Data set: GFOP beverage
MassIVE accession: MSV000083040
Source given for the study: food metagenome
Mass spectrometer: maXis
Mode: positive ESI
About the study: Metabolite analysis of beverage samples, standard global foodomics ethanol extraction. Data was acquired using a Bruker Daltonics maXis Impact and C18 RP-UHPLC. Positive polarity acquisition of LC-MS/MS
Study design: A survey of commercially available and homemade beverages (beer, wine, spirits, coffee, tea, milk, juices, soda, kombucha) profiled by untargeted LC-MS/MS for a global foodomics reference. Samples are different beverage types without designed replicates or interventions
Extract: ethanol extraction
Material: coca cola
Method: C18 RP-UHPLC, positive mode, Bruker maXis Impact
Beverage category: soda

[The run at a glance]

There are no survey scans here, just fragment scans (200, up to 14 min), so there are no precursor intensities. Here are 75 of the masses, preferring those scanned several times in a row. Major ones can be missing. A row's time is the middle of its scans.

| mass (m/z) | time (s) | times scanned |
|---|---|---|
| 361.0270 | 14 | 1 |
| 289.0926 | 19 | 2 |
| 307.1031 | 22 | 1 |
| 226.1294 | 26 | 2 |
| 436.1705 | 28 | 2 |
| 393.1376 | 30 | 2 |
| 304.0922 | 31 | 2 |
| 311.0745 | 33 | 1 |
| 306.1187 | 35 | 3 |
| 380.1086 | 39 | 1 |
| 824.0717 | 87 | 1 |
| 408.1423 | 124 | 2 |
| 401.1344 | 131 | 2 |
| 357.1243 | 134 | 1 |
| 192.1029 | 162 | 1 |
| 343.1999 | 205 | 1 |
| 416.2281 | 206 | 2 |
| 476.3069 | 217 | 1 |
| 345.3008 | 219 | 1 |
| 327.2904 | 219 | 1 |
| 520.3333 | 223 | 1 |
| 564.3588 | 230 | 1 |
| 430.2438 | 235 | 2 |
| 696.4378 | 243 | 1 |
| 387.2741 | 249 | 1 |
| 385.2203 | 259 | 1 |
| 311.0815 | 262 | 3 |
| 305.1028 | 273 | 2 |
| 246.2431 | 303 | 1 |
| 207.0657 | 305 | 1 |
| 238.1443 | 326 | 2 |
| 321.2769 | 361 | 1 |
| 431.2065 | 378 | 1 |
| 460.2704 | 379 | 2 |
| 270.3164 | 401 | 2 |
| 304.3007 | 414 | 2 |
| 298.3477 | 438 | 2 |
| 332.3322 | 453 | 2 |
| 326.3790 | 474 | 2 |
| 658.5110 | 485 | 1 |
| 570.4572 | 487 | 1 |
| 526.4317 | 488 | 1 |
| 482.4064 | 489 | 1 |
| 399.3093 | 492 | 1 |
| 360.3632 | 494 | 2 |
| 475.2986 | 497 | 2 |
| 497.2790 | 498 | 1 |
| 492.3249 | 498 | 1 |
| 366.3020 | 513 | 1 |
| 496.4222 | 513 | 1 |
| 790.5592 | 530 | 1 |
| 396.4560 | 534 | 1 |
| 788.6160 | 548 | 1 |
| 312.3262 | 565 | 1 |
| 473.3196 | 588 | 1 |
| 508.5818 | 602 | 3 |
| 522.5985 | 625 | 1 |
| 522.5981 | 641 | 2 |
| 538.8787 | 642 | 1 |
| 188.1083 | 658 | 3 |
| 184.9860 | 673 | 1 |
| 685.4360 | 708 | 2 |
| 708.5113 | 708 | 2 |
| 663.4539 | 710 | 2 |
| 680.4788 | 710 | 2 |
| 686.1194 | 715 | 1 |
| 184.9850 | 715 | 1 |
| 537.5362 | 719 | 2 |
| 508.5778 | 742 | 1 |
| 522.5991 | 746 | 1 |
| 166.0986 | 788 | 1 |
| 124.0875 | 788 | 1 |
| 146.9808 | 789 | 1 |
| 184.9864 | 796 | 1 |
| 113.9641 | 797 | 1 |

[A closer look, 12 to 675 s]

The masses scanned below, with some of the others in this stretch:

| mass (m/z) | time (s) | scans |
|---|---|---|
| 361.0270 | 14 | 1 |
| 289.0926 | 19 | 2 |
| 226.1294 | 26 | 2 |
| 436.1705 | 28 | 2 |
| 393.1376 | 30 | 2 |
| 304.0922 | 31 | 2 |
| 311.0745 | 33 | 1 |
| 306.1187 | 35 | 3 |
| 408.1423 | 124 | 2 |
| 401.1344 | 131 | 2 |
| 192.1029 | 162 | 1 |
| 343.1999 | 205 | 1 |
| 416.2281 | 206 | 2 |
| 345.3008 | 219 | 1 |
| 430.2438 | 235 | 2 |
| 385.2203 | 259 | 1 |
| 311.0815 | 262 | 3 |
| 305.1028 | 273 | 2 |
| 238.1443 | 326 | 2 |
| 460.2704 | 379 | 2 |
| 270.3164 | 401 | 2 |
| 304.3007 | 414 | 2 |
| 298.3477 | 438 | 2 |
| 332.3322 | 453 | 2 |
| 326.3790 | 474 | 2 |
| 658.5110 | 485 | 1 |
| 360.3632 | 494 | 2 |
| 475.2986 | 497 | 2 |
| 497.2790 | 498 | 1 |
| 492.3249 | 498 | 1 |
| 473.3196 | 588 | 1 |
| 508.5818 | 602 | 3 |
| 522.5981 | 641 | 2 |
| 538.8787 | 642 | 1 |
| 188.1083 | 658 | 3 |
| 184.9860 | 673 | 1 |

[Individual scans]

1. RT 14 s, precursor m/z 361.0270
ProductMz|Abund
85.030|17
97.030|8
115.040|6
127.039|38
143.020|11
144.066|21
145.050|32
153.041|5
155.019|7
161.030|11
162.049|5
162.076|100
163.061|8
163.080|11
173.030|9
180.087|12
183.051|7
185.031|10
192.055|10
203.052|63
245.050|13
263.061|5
Fragments with one fitting formula: 144.066 C6H10NO3+, 115.040 C5H7O3+. Formula: undetermined. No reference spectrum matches.

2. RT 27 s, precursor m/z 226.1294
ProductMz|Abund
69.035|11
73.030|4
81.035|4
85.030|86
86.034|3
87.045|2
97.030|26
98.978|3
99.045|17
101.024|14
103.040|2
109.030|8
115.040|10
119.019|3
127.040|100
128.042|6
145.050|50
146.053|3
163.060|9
Tentatively Eleutheroside C, CCOC1OC(CO)C(O)C(O)C1O or a related isomer (C8H16O6, [M+NH4]+). Likely class: Organooxygen compounds.
Assigned peaks: m/z 85.030 C4H5O2+; m/z 99.045 C5H7O2+; m/z 101.024 C4H5O3+; m/z 109.030 C6H5O2+; m/z 115.040 C5H7O3+; m/z 127.040 C6H7O3+; m/z 145.050 C6H9O4+; m/z 163.060 C6H11O5+

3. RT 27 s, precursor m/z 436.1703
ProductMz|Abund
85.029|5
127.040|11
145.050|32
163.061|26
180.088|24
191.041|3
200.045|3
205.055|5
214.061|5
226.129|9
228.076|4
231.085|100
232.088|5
Fragments with one fitting formula: 145.050 C6H9O4+, 127.040 C6H7O3+. Formula: undetermined. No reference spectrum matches.

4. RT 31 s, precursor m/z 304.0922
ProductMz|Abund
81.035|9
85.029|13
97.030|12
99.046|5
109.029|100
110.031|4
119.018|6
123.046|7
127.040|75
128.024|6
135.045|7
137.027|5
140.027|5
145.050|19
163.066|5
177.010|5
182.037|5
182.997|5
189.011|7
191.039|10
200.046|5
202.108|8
Fragments with one fitting formula: 127.040 C6H7O3+, 109.029 C6H5O2+, 97.030 C5H5O2+, 85.029 C4H5O2+. Tentative formulas, best first: C10H20NNaO6P+, score 0.09. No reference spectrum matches.

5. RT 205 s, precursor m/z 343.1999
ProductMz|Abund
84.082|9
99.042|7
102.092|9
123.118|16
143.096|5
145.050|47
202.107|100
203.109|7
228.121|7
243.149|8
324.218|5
Fragments with one fitting formula: 123.118 C9H15+, 102.092 C5H12NO+. Formula: undetermined. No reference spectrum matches.

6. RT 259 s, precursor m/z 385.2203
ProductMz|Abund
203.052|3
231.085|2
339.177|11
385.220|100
C18H34NaO7+; most likely C18H34O7 as [M+Na]+. No structure assigned.

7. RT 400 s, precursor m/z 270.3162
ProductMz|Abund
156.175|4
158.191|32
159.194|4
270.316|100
Likely Dimethyldioctylammonium, CCCCCCCC[N+](C)(C)CCCCCCCC (C18H40N, [M]+). Likely class: Organonitrogen compounds.
Assigned peaks: m/z 156.175 C10H22N+; m/z 158.191 C10H24N+; m/z 270.316 precursor
Chance of each structure for C18H40N [M]+: Dimethyldioctylammonium, CCCCCCCC[N+](C)(C)CCCCCCCC: 83%; none of these: 17%

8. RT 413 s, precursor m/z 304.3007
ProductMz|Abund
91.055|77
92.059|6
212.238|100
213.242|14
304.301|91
Tentatively Benzododecinium, CCCCCCCCCCCC[N+](C)(C)Cc1ccccc1 or a related isomer (C21H38N, [M]+). This spectrum alone may not be enough to confirm it.
Assigned peaks: m/z 91.055 C7H7+; m/z 212.238 C14H30N+ (C7H8 lost); m/z 304.301 precursor

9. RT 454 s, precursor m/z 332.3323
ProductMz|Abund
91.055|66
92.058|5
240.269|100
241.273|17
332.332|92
Tentatively Benzyl-dimethyl-tetradecylammonium, CCCCCCCCCCCCCC[N+](C)(C)Cc1ccccc1 or a related isomer (C23H42N, [M]+). This spectrum alone may not be enough to confirm it.
Assigned peaks: m/z 91.055 C7H7+; m/z 240.269 C16H34N+ (C7H8 lost); m/z 332.332 precursor

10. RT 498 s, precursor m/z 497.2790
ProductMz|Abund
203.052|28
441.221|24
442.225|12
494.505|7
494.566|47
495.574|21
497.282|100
The ion is C28H43NaO4P+. This ion alone may not settle the call. Much of the strong signal is not assigned to this ion.

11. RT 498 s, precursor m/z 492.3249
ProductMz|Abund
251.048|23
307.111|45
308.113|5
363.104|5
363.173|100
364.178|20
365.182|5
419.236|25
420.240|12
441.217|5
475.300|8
Tentatively bis(2,4-ditert-butylphenyl) hydrogen phosphate, CC(C)(C)c1ccc(OP(=O)(O)Oc2ccc(C(C)(C)C)cc2C(C)(C)C)c(C(C)(C)C)c1 (C28H43O4P, [M+NH4]+). Likely class: Organic phosphoric acids and derivatives.
Assigned peaks: m/z 251.048 C12H12O4P+; m/z 307.111 C16H20O4P+; m/z 363.173 C20H28O4P+; m/z 419.236 C24H36O4P+ (C4H11N lost); m/z 475.300 C28H44O4P+ (NH3 lost)
Chance of each structure for C28H43O4P [M+NH4]+: bis(2,4-ditert-butylphenyl) hydrogen phosphate, CC(C)(C)c1ccc(OP(=O)(O)Oc2ccc(C(C)(C)C)cc2C(C)(C)C)c(C(C)(C)C)c1: 64%; bis(2,6-ditert-butylphenyl) hydrogen phosphate, CC(C)(C)c1cccc(C(C)(C)C)c1OP(=O)(O)Oc1c(C(C)(C)C)cccc1C(C)(C)C: 4%; bis(3,5-ditert-butylphenyl) hydrogen phosphate, CC(C)(C)c1cc(OP(=O)(O)Oc2cc(C(C)(C)C)cc(C(C)(C)C)c2)cc(C(C)(C)C)c1: 3%; none of these: 29%

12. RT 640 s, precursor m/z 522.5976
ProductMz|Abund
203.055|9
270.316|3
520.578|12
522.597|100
Tentative composition C36H76N+.

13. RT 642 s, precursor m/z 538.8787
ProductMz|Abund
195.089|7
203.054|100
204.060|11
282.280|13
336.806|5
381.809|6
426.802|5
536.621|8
Tentative formulas, best first: C10H13BrNaO15S2+, score 0.66. The first would be C10H13BrO15S2 as [M+Na]+. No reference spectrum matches.

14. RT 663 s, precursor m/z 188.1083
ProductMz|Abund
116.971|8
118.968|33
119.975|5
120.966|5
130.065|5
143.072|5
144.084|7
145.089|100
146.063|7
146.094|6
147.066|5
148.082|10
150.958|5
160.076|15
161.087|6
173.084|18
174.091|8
Tentative composition C12H14NO+. This spectrum alone may not be enough to confirm it.
Assigned peaks: m/z 145.089 C10H11N+•; m/z 160.076 C10H10NO+ (C2H4 lost); m/z 173.084 C11H11NO+•

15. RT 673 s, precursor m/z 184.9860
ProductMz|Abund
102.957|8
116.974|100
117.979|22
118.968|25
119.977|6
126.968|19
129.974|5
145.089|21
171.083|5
Likely inorganic or metal-containing ion.

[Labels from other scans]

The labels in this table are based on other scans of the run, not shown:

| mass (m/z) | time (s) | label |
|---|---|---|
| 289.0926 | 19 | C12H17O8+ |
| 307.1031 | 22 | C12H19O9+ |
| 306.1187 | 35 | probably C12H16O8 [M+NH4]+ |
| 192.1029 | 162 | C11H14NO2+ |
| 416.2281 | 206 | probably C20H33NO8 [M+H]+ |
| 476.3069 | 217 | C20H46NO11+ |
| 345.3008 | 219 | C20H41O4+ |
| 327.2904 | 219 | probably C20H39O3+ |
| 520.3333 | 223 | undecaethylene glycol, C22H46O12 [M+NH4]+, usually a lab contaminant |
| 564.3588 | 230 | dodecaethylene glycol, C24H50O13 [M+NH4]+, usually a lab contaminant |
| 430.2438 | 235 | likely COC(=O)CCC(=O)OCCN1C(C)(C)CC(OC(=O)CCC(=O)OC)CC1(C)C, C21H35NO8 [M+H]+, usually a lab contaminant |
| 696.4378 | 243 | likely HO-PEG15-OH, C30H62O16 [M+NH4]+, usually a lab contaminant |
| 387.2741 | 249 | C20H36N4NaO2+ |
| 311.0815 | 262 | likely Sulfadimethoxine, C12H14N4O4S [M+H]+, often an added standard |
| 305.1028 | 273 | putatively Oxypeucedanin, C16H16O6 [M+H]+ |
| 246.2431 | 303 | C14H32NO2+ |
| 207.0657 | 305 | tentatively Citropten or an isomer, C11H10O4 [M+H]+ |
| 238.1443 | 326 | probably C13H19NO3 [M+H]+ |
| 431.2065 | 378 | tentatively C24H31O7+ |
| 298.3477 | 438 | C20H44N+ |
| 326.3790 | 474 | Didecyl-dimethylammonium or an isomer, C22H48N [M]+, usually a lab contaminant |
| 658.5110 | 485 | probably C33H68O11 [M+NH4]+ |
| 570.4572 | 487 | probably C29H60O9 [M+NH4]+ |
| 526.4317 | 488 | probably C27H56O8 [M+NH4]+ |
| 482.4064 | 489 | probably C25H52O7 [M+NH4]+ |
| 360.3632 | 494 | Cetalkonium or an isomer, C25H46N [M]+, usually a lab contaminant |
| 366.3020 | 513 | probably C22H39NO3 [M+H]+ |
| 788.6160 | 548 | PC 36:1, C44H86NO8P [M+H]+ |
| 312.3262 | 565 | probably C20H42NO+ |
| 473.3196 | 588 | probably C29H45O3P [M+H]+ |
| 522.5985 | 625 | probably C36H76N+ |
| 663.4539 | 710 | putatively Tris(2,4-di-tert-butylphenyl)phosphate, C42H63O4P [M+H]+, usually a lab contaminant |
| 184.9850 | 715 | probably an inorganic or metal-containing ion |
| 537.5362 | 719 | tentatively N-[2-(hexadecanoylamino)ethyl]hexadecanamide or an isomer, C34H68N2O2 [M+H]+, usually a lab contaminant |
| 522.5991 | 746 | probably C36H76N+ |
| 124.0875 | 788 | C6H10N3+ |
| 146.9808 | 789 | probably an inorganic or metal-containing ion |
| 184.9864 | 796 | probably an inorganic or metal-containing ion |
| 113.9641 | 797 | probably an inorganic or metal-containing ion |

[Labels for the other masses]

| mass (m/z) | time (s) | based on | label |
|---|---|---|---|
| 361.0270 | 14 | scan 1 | unassigned |
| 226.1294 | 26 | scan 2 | tentatively Eleutheroside C or an isomer, C8H16O6 [M+NH4]+ |
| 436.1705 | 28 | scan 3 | unassigned |
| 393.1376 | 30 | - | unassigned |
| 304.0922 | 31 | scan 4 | unassigned |
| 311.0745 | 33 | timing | probably [M+Na]+ of the molecule that gives 306.1187 (C12H16O8) |
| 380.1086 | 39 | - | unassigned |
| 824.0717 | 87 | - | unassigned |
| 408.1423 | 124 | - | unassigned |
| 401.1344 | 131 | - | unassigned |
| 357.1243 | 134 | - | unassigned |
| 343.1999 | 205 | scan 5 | unassigned |
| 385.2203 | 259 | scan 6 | probably C18H34O7 [M+Na]+ |
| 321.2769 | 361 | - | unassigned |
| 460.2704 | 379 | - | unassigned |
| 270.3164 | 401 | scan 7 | likely Dimethyldioctylammonium, C18H40N [M]+, usually a lab contaminant |
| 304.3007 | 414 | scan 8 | tentatively Benzododecinium or an isomer, C21H38N [M]+, usually a lab contaminant |
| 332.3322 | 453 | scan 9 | tentatively Benzyl-dimethyl-tetradecylammonium or an isomer, C23H42N [M]+, usually a lab contaminant |
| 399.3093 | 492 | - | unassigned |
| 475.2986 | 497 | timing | probably [M+H]+ of the molecule that gives 492.3249 (C28H43O4P), usually a lab contaminant |
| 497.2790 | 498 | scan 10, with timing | probably [M+Na]+ of the molecule that gives 492.3249 (C28H43O4P), usually a lab contaminant |
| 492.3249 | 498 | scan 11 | tentatively bis(2,4-ditert-butylphenyl) hydrogen phosphate, C28H43O4P [M+NH4]+, usually a lab contaminant |
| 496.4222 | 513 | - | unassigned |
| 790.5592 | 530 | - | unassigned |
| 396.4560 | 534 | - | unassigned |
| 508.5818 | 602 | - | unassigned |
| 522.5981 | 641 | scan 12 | tentatively C36H76N+ |
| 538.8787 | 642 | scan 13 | unassigned |
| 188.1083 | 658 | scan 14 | tentatively C12H14NO+ |
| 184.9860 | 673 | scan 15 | probably an inorganic or metal-containing ion |
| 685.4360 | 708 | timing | probably [M+Na]+ of the molecule that gives 663.4539 (putatively Tris(2,4-di-tert-butylphenyl)phosphate), usually a lab contaminant |
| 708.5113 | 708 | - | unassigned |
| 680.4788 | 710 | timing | probably [M+NH4]+ of the molecule that gives 663.4539 (putatively Tris(2,4-di-tert-butylphenyl)phosphate), usually a lab contaminant |
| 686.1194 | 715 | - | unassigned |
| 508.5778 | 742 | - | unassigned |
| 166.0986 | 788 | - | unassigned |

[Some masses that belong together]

- At 35 s, 2 masses probably come from one molecule, C12H16O8: 306.1187 [M+NH4]+ and 311.0745 [M+Na]+.
- At 498 s, 3 masses probably come from one molecule, tentatively bis(2,4-ditert-butylphenyl) hydrogen phosphate (C28H43O4P), usually a lab contaminant: 492.3249 [M+NH4]+, 475.2986 [M+H]+ and 497.2790 [M+Na]+.
- At 710 s, 3 masses probably come from one molecule, putatively Tris(2,4-di-tert-butylphenyl)phosphate (C42H63O4P), usually a lab contaminant: 663.4539 [M+H]+, 685.4360 [M+Na]+ and 680.4788 [M+NH4]+.